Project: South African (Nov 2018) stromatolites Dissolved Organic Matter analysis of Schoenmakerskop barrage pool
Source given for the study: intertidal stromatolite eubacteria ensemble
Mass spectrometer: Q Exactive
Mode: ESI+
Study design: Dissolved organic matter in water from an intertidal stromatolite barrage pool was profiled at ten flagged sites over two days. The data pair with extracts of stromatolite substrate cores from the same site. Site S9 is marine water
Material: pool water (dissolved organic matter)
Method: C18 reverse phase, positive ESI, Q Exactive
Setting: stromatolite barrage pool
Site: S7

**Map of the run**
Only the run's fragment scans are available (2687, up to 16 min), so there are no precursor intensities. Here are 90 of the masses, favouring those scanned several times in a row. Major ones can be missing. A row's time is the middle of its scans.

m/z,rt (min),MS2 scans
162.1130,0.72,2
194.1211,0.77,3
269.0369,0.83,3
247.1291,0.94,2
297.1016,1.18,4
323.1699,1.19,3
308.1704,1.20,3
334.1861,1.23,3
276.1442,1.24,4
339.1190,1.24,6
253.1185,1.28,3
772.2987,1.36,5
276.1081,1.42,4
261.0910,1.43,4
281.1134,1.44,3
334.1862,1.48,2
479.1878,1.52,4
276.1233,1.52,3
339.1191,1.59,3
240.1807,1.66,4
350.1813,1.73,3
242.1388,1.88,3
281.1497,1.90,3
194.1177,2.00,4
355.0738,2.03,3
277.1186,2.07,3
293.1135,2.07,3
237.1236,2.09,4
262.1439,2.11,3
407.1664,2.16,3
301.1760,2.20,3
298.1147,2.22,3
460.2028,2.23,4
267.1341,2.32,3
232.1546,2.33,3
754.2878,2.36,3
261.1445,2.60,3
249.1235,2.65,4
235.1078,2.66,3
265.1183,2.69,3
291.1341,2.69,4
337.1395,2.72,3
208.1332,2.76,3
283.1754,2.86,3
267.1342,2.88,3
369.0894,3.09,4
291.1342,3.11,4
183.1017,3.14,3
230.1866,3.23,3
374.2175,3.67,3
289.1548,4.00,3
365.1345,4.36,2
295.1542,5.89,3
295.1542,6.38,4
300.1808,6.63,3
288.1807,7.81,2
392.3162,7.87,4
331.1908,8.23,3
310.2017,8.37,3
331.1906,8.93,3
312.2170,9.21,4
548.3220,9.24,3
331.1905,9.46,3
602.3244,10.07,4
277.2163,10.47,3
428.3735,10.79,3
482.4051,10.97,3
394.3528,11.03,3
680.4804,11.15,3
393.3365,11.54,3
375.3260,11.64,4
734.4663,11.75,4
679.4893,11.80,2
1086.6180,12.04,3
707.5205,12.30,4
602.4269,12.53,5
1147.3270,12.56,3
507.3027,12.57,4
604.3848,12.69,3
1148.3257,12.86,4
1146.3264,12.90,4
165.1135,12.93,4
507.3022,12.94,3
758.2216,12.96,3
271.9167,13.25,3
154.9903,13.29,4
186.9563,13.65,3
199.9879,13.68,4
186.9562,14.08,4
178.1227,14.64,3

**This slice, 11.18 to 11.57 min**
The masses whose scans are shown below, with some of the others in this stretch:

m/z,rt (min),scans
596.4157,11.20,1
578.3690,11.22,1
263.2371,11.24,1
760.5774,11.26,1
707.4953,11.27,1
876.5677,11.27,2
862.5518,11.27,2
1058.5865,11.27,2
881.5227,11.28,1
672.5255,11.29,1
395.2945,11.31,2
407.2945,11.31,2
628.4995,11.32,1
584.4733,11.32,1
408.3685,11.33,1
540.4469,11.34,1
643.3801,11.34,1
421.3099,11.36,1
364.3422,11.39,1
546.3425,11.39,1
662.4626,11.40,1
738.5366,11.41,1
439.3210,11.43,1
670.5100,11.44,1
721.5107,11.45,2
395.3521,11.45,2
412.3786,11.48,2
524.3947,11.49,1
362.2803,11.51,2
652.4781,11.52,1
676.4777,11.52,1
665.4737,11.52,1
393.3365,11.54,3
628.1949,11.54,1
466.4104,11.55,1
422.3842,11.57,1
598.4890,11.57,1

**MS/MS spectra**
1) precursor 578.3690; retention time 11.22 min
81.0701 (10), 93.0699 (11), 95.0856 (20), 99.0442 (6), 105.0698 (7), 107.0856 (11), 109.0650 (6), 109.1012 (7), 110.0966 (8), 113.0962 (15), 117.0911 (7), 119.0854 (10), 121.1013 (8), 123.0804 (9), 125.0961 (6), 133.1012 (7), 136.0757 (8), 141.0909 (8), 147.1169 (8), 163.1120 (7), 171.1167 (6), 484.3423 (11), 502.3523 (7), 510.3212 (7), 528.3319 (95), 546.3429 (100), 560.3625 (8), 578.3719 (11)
The ion is C32H52NO8+. Estimated probability 0.98.
Assigned peaks:
  578.3719 C32H52NO8+ (precursor)
  546.3429 C31H48NO7+ (loss of CH4O)
  528.3319 C31H46NO6+
  510.3212 C31H44NO5+
  502.3523 C30H48NO5+ (loss of C2H4O3)
  484.3423 C30H46NO4+ (loss of C2H6O4)
  171.1167 C13H15+
  163.1120 C11H15O+
  147.1169 C11H15+
  141.0909 C8H13O2+
  136.0757 C8H10NO+
  125.0961 C8H13O+
  119.0854 C9H11+
  117.0911 C6H13O2+
  113.0962 C7H13O+
  110.0966 C7H12N+
  109.1012 C8H13+
  109.0650 C7H9O+
  107.0856 C8H11+
  105.0698 C8H9+
  99.0442 C5H7O2+
  95.0856 C7H11+
  93.0699 C7H9+
  81.0701 C6H9+

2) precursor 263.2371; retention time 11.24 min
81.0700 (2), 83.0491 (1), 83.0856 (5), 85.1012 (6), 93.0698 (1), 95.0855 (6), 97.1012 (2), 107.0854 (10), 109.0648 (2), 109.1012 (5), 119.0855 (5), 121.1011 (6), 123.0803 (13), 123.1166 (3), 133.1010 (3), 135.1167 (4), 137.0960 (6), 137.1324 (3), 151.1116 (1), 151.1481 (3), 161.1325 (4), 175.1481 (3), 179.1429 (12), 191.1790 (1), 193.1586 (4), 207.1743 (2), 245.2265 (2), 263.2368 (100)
The ion is C18H31O+. Estimated probability 1.00.
Assigned peaks:
  263.2368 C18H31O+ (precursor)
  245.2265 C18H29+ (loss of H2O)
  207.1743 C14H23O+ (loss of C4H8)
  193.1586 C13H21O+ (loss of C5H10)
  191.1790 C14H23+ (loss of C4H8O)
  179.1429 C12H19O+ (loss of C6H12)
  175.1481 C13H19+ (loss of C5H12O)
  161.1325 C12H17+
  151.1481 C11H19+
  151.1116 C10H15O+
  137.1324 C10H17+
  137.0960 C9H13O+
  135.1167 C10H15+
  123.1166 C9H15+
  119.0855 C9H11+
  109.1012 C8H13+
  109.0648 C7H9O+
  107.0854 C8H11+
  97.1012 C7H13+
  95.0855 C7H11+
  93.0698 C7H9+
  85.1012 C6H13+
  83.0856 C6H11+
  83.0491 C5H7O+
  81.0700 C6H9+

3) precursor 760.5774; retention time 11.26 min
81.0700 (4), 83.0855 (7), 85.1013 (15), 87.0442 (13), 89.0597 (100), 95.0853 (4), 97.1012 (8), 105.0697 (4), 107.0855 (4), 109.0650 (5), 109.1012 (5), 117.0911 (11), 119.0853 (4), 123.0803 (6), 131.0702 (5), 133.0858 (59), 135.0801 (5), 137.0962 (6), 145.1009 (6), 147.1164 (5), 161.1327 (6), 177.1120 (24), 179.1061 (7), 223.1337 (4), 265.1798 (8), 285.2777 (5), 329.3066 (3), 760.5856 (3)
C38H82NO13+; most likely C38H78O13 as [M+NH4]+. No structure assigned. Estimated probability 0.95. Likely class: Organooxygen compounds.
Structure candidates for C38H78O13 [M+NH4]+, most likely first:
  48% CCCCCCCCCCCCCCOCCOCCOCCOCCOCCOCCOCCOCCOCCOCCOCCOCCO
  52% none of these
Assigned peaks:
  760.5856 C38H82NO13+ (precursor)
  285.2777 C18H37O2+
  265.1798 C16H25O3+
  179.1061 C11H15O2+
  177.1120 C8H17O4+
  161.1327 C12H17+
  147.1164 C11H15+
  137.0962 C9H13O+
  131.0702 C6H11O3+
  119.0853 C9H11+
  117.0911 C6H13O2+
  109.1012 C8H13+
  109.0650 C7H9O+
  107.0855 C8H11+
  105.0697 C8H9+
  97.1012 C7H13+
  95.0853 C7H11+
  89.0597 C4H9O2+
  87.0442 C4H7O2+
  85.1013 C6H13+
  83.0855 C6H11+
  81.0700 C6H9+

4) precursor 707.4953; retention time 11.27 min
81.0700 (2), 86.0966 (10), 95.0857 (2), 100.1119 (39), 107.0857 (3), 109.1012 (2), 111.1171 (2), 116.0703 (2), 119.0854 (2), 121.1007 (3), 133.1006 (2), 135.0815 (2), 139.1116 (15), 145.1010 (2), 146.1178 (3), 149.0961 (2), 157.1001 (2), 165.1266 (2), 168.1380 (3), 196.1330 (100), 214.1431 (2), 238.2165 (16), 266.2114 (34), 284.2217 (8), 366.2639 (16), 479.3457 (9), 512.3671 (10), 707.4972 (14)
By mass alone: 139.1116 C9H15O+, 100.1119 C6H14N+, 86.0966 C5H12N+. Formula candidates: C38H67N4O8+, score 0.27.

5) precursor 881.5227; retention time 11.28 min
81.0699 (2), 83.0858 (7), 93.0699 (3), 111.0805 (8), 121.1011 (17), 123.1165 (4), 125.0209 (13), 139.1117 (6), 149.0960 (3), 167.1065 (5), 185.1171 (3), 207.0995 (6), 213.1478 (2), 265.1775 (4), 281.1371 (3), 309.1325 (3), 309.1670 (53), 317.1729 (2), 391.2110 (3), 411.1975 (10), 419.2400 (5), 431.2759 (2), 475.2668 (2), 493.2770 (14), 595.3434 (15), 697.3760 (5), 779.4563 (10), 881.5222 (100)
Tentative composition C45H78NaO15+. This ion alone may not settle the call. Estimated probability 0.80.
Assigned peaks:
  881.5222 C45H78NaO15+ (precursor)
  697.3760 C34H58NaO13+
  595.3434 C30H52NaO10+
  493.2770 C25H42NaO8+
  475.2668 C25H40NaO7+
  431.2759 C24H40NaO5+
  419.2400 C22H36NaO6+
  411.1975 C19H32NaO8+
  391.2110 C22H31O6+
  317.1729 C17H26NaO4+
  309.1670 C15H26NaO5+
  309.1325 C16H21O6+
  265.1775 C14H26NaO3+
  207.0995 C10H16NaO3+
  185.1171 C10H17O3+
  167.1065 C10H15O2+
  149.0960 C10H13O+
  139.1117 C9H15O+
  125.0209 C4H6NaO3+
  123.1165 C9H15+
  111.0805 C7H11O+
  93.0699 C7H9+
  83.0858 C6H11+
  81.0699 C6H9+

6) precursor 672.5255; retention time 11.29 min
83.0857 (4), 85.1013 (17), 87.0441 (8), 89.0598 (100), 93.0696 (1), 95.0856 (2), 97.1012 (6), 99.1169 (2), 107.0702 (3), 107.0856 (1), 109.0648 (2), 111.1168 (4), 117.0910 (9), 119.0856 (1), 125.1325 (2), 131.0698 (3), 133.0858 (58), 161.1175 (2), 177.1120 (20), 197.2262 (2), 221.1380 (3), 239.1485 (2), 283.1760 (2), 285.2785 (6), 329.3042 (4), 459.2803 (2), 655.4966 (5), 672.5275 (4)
C34H74NO11+; most likely C34H70O11 as [M+NH4]+. No structure assigned. Estimated probability 0.98. Likely class: Organooxygen compounds.
Structure candidates for C34H70O11 [M+NH4]+, most likely first:
  50% CCCCCCCCCCCCCCOCCOCCOCCOCCOCCOCCOCCOCCOCCOCCO
  50% none of these
Assigned peaks:
  672.5275 C34H74NO11+ (precursor)
  655.4966 C34H71O11+ (loss of NH3)
  329.3042 C20H41O3+
  285.2785 C18H37O2+
  177.1120 C8H17O4+
  117.0910 C6H13O2+
  97.1012 C7H13+
  89.0598 C4H9O2+
  87.0441 C4H7O2+
  85.1013 C6H13+
  83.0857 C6H11+

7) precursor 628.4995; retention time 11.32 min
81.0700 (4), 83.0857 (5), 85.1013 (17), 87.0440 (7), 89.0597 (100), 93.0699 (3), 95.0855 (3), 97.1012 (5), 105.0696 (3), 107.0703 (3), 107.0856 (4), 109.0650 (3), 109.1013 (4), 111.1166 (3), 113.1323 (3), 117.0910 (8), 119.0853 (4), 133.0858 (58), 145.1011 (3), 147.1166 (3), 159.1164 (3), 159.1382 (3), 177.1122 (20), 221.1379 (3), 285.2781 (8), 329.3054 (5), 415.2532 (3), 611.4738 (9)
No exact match. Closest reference: Polidocanol, CCCCCCCCCCCCOCCOCCOCCOCCOCCOCCOCCOCCOCCO ([M+NH4]+ 600.4681), shifted by +28.0313 (+C2H4). Formula C32H66O10, [M+NH4]+. The scaffold is a hypothesis.
Assigned peaks:
  611.4738 C32H67O10+ (loss of NH3)
  415.2532 C18H39O10+
  329.3054 C20H41O3+
  285.2781 C18H37O2+
  221.1379 C10H21O5+
  177.1122 C8H17O4+
  117.0910 C6H13O2+
  113.1323 C8H17+
  111.1166 C8H15+
  107.0703 C4H11O3+
  97.1012 C7H13+
  89.0597 C4H9O2+
  87.0440 C4H7O2+
  85.1013 C6H13+
  83.0857 C6H11+

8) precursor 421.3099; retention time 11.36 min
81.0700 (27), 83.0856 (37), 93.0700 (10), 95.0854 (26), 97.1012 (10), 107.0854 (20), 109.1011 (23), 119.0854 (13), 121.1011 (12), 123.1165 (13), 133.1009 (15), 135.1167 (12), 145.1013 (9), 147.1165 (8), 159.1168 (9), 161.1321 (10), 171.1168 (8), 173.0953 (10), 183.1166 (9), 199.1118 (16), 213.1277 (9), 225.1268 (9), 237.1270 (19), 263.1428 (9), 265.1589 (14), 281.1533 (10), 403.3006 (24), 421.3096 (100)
The ion is C29H41O2+. Estimated probability 0.94.
Assigned peaks:
  421.3096 C29H41O2+ (precursor)
  403.3006 C29H39O+ (loss of H2O)
  281.1533 C19H21O2+
  265.1589 C19H21O+
  263.1428 C19H19O+
  237.1270 C17H17O+
  225.1268 C16H17O+
  213.1277 C15H17O+
  199.1118 C14H15O+
  183.1166 C14H15+
  173.0953 C12H13O+
  171.1168 C13H15+
  161.1321 C12H17+
  159.1168 C12H15+
  147.1165 C11H15+
  135.1167 C10H15+
  123.1165 C9H15+
  119.0854 C9H11+
  109.1011 C8H13+
  107.0854 C8H11+
  97.1012 C7H13+
  95.0854 C7H11+
  93.0700 C7H9+
  83.0856 C6H11+
  81.0700 C6H9+

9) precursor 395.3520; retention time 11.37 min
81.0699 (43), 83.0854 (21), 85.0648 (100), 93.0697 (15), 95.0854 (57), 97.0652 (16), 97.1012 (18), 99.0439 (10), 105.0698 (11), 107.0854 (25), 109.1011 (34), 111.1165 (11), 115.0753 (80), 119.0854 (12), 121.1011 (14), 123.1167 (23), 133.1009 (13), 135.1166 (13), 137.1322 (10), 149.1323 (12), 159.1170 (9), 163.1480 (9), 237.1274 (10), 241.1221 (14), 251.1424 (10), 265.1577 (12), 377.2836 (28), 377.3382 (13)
The ion is C25H47O3+. Estimated probability 0.95.
Assigned peaks:
  163.1480 C12H19+
  159.1170 C12H15+
  149.1323 C11H17+
  137.1322 C10H17+
  135.1166 C10H15+
  123.1167 C9H15+
  119.0854 C9H11+
  115.0753 C6H11O2+
  111.1165 C8H15+
  109.1011 C8H13+
  107.0854 C8H11+
  105.0698 C8H9+
  99.0439 C5H7O2+
  97.1012 C7H13+
  97.0652 C6H9O+
  95.0854 C7H11+
  93.0697 C7H9+
  85.0648 C5H9O+
  83.0854 C6H11+
  81.0699 C6H9+

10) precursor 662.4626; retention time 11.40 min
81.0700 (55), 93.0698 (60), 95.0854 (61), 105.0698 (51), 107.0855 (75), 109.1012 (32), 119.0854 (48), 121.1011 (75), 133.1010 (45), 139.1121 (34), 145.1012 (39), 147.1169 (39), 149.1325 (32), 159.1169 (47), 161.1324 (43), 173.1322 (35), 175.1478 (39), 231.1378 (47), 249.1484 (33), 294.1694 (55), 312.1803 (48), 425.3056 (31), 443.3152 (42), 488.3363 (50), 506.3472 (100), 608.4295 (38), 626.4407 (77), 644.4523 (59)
The ion is C38H64NO8+. Estimated probability 0.99.
Assigned peaks:
  644.4523 C38H62NO7+ (loss of H2O)
  626.4407 C38H60NO6+ (loss of 2 H2O)
  608.4295 C38H58NO5+ (loss of 3 H2O)
  506.3472 C29H48NO6+
  488.3363 C29H46NO5+
  443.3152 C28H43O4+
  425.3056 C28H41O3+
  312.1803 C16H26NO5+
  294.1694 C16H24NO4+
  249.1484 C15H21O3+
  231.1378 C15H19O2+
  175.1478 C13H19+
  173.1322 C13H17+
  161.1324 C12H17+
  159.1169 C12H15+
  149.1325 C11H17+
  147.1169 C11H15+
  139.1121 C9H15O+
  119.0854 C9H11+
  109.1012 C8H13+
  107.0855 C8H11+
  105.0698 C8H9+
  95.0854 C7H11+
  93.0698 C7H9+
  81.0700 C6H9+

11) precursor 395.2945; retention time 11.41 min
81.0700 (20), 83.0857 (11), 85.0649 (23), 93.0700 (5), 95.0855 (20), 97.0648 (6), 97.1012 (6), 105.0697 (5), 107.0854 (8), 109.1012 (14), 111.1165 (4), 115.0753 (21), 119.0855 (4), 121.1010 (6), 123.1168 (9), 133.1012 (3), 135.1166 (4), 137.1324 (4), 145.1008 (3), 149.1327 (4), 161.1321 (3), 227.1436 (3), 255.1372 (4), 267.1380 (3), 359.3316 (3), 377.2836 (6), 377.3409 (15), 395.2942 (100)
The ion is C27H39O2+. Estimated probability 0.99.
Structure candidates for C27H40O3 [M+H-H2O]+, most likely first:
  18% CC(C)CCCC(C)C1CCC2(O)C3=CC(=O)C4=CC(=O)CCC4(C)C3CCC12C
  4% CC(C)CCCC(C)C1CC(=O)C2=C3C(=O)CC4CC(=O)CCC4(C)C3CCC21C
  78% none of these
Assigned peaks:
  395.2942 C27H39O2+ (precursor)
  377.2836 C27H37O+ (loss of H2O)
  267.1380 C18H19O2+
  255.1372 C17H19O2+
  227.1436 C16H19O+
  161.1321 C12H17+
  149.1327 C11H17+
  137.1324 C10H17+
  135.1166 C10H15+
  123.1168 C9H15+
  119.0855 C9H11+
  115.0753 C6H11O2+
  111.1165 C8H15+
  109.1012 C8H13+
  107.0854 C8H11+
  105.0697 C8H9+
  97.1012 C7H13+
  97.0648 C6H9O+
  95.0855 C7H11+
  93.0700 C7H9+
  85.0649 C5H9O+
  83.0857 C6H11+
  81.0700 C6H9+

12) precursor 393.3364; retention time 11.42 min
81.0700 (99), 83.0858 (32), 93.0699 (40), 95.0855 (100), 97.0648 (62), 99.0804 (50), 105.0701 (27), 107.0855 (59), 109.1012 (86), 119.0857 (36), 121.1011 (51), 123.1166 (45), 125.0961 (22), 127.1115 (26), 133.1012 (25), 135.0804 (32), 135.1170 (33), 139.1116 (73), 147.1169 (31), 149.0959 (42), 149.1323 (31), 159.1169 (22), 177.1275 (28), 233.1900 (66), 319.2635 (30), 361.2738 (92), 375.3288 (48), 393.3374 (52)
The ion is C25H45O3+. Estimated probability 0.99.
Assigned peaks:
  393.3374 C25H45O3+ (precursor)
  319.2635 C21H35O2+ (loss of C4H10O)
  233.1900 C16H25O+
  177.1275 C12H17O+
  159.1169 C12H15+
  149.1323 C11H17+
  149.0959 C10H13O+
  147.1169 C11H15+
  139.1116 C9H15O+
  135.1170 C10H15+
  127.1115 C8H15O+
  125.0961 C8H13O+
  123.1166 C9H15+
  119.0857 C9H11+
  109.1012 C8H13+
  107.0855 C8H11+
  105.0701 C8H9+
  99.0804 C6H11O+
  97.0648 C6H9O+
  95.0855 C7H11+
  93.0699 C7H9+
  83.0858 C6H11+
  81.0700 C6H9+

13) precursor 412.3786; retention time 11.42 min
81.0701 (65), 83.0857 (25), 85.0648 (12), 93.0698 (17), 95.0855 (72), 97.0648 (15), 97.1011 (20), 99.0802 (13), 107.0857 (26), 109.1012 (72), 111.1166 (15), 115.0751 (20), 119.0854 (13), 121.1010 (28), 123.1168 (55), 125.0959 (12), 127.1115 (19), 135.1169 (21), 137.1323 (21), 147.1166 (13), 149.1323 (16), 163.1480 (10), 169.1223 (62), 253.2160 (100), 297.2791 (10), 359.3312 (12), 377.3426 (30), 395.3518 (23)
The ion is C25H50NO3+. Estimated probability 0.99.
Assigned peaks:
  395.3518 C25H47O3+ (loss of NH3)
  377.3426 C25H45O2+ (loss of H2O + NH3)
  359.3312 C25H43O+ (loss of 2 H2O + NH3)
  297.2791 C19H37O2+
  253.2160 C16H29O2+
  169.1223 C10H17O2+
  163.1480 C12H19+
  149.1323 C11H17+
  147.1166 C11H15+
  137.1323 C10H17+
  135.1169 C10H15+
  127.1115 C8H15O+
  125.0959 C8H13O+
  123.1168 C9H15+
  119.0854 C9H11+
  115.0751 C6H11O2+
  111.1166 C8H15+
  109.1012 C8H13+
  107.0857 C8H11+
  99.0802 C6H11O+
  97.1011 C7H13+
  97.0648 C6H9O+
  95.0855 C7H11+
  93.0698 C7H9+
  85.0648 C5H9O+
  83.0857 C6H11+
  81.0701 C6H9+

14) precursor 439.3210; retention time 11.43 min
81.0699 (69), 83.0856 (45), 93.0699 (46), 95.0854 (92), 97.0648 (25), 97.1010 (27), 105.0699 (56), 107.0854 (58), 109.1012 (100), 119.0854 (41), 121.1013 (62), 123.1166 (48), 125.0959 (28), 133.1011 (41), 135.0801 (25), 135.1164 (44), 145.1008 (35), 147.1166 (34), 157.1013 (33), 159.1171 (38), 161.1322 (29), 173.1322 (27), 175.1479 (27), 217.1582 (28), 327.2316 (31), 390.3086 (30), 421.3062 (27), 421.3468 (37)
Tentative composition C29H43O3+. Estimated probability 0.84.
Assigned peaks:
  327.2316 C22H31O2+
  217.1582 C15H21O+
  175.1479 C13H19+
  173.1322 C13H17+
  161.1322 C12H17+
  159.1171 C12H15+
  157.1013 C12H13+
  147.1166 C11H15+
  135.1164 C10H15+
  125.0959 C8H13O+
  123.1166 C9H15+
  119.0854 C9H11+
  109.1012 C8H13+
  107.0854 C8H11+
  105.0699 C8H9+
  97.1010 C7H13+
  97.0648 C6H9O+
  95.0854 C7H11+
  93.0699 C7H9+
  83.0856 C6H11+
  81.0699 C6H9+

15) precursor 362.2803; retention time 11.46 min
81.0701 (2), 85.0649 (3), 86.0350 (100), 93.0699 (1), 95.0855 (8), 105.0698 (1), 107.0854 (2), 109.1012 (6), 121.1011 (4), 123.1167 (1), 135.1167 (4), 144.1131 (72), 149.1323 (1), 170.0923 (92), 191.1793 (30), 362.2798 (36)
C21H36N3O2+; most likely C21H35N3O2 as [M+H]+. No structure assigned. Estimated probability 0.80.
Assigned peaks:
  362.2798 C21H36N3O2+ (precursor)
  191.1793 C14H23+
  170.0923 C7H12N3O2+
  144.1131 C6H14N3O+
  135.1167 C10H15+
  109.1012 C8H13+
  95.0855 C7H11+

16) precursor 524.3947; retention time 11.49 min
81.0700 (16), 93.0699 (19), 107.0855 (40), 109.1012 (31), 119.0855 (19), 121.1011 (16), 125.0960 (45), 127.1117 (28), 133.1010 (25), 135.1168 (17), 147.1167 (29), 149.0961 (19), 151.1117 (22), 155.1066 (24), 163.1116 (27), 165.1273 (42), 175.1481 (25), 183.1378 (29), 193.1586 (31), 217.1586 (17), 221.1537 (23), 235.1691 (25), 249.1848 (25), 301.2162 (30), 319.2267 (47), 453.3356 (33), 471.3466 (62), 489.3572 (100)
Tentative composition C30H54NO6+. Estimated probability 0.82.
Assigned peaks:
  489.3572 C30H49O5+ (loss of H2O + NH3)
  471.3466 C30H47O4+ (loss of 2 H2O + NH3)
  453.3356 C30H45O3+
  319.2267 C20H31O3+
  249.1848 C16H25O2+
  235.1691 C15H23O2+
  221.1537 C14H21O2+
  217.1586 C15H21O+
  193.1586 C13H21O+
  183.1378 C11H19O2+
  175.1481 C13H19+
  165.1273 C11H17O+
  163.1116 C11H15O+
  155.1066 C9H15O2+
  151.1117 C10H15O+
  149.0961 C10H13O+
  147.1167 C11H15+
  135.1168 C10H15+
  127.1117 C8H15O+
  125.0960 C8H13O+
  119.0855 C9H11+
  109.1012 C8H13+
  107.0855 C8H11+
  93.0699 C7H9+
  81.0700 C6H9+

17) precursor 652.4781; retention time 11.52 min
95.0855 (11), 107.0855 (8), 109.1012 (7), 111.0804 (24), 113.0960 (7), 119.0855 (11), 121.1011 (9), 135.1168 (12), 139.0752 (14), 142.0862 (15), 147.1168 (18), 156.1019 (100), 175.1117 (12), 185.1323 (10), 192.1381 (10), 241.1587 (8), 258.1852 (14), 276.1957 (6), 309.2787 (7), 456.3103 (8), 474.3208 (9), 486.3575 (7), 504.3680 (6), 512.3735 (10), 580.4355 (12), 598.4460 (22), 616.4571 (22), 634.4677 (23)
The ion is C37H66NO8+. Estimated probability 0.97.
Assigned peaks:
  634.4677 C37H64NO7+ (loss of H2O)
  616.4571 C37H62NO6+ (loss of 2 H2O)
  598.4460 C37H60NO5+ (loss of 3 H2O)
  580.4355 C37H58NO4+
  504.3680 C30H50NO5+
  309.2787 C20H37O2+
  276.1957 C17H26NO2+
  258.1852 C17H24NO+
  241.1587 C17H21O+
  192.1381 C12H18NO+
  185.1323 C14H17+
  175.1117 C12H15O+
  156.1019 C8H14NO2+
  147.1168 C11H15+
  142.0862 C7H12NO2+
  139.0752 C8H11O2+
  135.1168 C10H15+
  119.0855 C9H11+
  113.0960 C7H13O+
  111.0804 C7H11O+
  109.1012 C8H13+
  107.0855 C8H11+
  95.0855 C7H11+

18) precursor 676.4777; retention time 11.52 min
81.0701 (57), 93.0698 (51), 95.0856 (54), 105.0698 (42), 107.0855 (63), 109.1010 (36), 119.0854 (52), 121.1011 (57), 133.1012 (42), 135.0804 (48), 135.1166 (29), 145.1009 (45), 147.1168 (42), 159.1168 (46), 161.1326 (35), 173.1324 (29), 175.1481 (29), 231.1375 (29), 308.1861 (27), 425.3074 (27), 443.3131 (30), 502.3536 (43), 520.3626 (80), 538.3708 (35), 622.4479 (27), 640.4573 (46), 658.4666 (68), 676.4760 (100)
Tentative composition C39H66NO8+. Estimated probability 0.72.
Assigned peaks:
  676.4760 C39H66NO8+ (precursor)
  658.4666 C39H64NO7+ (loss of H2O)
  640.4573 C39H62NO6+ (loss of 2 H2O)
  622.4479 C39H60NO5+ (loss of 3 H2O)
  520.3626 C30H50NO6+
  502.3536 C30H48NO5+
  308.1861 C17H26NO4+
  231.1375 C15H19O2+
  175.1481 C13H19+
  173.1324 C13H17+
  161.1326 C12H17+
  159.1168 C12H15+
  147.1168 C11H15+
  135.1166 C10H15+
  119.0854 C9H11+
  109.1010 C8H13+
  107.0855 C8H11+
  105.0698 C8H9+
  95.0856 C7H11+
  93.0698 C7H9+
  81.0701 C6H9+

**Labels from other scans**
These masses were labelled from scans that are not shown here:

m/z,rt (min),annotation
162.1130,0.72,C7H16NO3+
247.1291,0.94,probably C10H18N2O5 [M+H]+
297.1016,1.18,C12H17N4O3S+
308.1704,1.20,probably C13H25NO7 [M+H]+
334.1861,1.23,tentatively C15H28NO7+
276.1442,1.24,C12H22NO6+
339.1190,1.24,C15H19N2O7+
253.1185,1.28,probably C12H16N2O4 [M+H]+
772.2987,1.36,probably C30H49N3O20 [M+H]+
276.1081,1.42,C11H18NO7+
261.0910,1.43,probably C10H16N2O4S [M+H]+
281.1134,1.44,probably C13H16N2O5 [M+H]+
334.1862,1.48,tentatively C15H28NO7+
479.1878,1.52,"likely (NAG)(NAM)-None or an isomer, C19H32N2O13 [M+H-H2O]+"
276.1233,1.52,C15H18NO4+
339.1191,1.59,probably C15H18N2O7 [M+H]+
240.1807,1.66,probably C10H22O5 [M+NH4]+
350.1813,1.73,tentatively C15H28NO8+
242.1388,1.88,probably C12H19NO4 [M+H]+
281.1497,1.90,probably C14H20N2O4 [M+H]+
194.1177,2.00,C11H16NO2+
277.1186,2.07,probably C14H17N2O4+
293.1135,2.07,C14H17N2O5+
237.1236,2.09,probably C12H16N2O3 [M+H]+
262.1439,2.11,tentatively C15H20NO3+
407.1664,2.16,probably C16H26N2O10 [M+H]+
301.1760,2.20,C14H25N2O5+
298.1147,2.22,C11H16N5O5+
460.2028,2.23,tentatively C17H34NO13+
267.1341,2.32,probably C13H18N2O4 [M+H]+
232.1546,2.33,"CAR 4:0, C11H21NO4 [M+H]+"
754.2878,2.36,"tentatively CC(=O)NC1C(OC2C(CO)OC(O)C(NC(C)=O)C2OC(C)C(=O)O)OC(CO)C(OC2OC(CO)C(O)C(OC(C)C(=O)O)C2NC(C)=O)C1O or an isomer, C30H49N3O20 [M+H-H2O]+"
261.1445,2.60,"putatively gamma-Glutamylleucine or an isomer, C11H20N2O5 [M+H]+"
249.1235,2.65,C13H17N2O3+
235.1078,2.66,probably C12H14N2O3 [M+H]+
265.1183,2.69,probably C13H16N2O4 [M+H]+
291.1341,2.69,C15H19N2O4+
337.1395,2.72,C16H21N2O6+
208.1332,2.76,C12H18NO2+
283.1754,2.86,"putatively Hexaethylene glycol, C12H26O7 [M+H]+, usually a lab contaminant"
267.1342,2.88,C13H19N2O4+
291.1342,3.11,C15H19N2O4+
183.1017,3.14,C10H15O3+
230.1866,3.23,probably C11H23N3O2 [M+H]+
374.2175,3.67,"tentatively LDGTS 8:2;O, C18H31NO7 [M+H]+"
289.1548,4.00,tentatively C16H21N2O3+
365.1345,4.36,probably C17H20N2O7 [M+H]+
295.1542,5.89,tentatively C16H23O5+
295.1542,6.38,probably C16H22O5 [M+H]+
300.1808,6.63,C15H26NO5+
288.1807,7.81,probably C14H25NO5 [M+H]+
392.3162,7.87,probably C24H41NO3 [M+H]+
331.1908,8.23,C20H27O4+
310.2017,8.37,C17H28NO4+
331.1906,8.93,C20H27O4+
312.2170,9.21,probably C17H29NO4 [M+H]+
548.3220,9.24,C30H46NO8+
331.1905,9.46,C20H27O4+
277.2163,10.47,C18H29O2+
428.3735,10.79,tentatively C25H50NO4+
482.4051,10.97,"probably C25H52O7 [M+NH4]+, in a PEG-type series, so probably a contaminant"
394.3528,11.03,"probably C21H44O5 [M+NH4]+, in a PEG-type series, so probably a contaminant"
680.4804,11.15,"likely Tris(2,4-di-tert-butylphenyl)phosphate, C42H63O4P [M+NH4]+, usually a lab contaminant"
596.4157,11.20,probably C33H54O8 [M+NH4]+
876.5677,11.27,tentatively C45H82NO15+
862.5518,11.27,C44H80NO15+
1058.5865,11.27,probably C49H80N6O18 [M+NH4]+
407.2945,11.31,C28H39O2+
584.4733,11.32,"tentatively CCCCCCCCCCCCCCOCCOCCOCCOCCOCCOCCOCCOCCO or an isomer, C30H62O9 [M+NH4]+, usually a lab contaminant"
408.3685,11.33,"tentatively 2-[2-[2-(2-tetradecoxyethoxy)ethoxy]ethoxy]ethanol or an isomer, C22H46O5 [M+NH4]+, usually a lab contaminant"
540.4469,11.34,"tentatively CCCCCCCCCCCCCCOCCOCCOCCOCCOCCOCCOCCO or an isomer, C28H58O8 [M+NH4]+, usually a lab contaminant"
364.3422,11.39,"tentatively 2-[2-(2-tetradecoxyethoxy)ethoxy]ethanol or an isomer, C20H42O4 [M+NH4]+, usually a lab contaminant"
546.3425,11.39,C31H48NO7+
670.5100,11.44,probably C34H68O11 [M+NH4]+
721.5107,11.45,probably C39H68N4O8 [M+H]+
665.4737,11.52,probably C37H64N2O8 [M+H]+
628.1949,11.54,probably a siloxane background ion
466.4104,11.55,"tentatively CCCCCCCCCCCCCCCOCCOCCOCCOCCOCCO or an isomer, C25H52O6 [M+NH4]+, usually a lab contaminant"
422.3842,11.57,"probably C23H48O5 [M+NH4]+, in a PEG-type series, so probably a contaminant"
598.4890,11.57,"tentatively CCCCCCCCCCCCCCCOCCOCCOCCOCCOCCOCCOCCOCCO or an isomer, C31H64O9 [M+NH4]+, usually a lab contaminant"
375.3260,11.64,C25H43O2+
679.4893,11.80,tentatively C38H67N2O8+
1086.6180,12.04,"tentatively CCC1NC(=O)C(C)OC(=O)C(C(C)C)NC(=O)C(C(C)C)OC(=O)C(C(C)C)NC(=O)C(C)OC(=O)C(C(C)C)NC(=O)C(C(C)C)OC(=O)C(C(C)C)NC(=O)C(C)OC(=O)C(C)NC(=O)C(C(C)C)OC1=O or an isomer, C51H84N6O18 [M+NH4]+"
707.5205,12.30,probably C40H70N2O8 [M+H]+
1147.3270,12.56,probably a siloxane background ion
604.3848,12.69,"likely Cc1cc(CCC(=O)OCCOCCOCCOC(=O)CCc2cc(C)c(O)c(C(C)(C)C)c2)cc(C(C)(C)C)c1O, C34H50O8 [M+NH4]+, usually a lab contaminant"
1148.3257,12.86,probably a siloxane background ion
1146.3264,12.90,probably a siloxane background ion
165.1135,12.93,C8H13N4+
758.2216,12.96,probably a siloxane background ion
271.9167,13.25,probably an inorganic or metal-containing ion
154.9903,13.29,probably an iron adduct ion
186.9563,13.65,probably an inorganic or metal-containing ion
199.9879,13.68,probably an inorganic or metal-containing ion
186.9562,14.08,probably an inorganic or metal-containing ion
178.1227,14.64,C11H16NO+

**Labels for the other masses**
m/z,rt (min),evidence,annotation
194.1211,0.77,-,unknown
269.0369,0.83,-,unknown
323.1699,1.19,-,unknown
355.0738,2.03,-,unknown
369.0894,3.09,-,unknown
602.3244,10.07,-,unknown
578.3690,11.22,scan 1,C32H52NO8+
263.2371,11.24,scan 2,C18H31O+
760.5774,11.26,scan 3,probably C38H78O13 [M+NH4]+
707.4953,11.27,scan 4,unknown
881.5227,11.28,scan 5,tentatively C45H78NaO15+
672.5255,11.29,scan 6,"probably C34H70O11 [M+NH4]+, in a PEG-type series, so probably a contaminant"
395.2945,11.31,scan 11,C27H39O2+
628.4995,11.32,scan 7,"probably C32H66O10 [M+NH4]+, in a PEG-type series, so probably a contaminant"
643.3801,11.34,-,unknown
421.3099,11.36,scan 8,C29H41O2+
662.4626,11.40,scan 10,C38H64NO8+
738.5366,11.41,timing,probably [M+NH4]+ of the molecule that gives 721.5107 (C39H68N4O8)
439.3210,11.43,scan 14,tentatively C29H43O3+
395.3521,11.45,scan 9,C25H47O3+
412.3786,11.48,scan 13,C25H50NO3+
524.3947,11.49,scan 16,tentatively C30H54NO6+
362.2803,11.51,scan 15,probably C21H35N3O2 [M+H]+
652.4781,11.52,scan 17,C37H66NO8+
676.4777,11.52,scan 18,tentatively C39H66NO8+
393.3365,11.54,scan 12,C25H45O3+
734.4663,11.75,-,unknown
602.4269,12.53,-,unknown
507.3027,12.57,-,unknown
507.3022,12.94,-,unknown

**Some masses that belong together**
- At 11.45 min, 2 masses probably come from one molecule, C39H68N4O8: 721.5107 [M+H]+ and 738.5366 [M+NH4]+.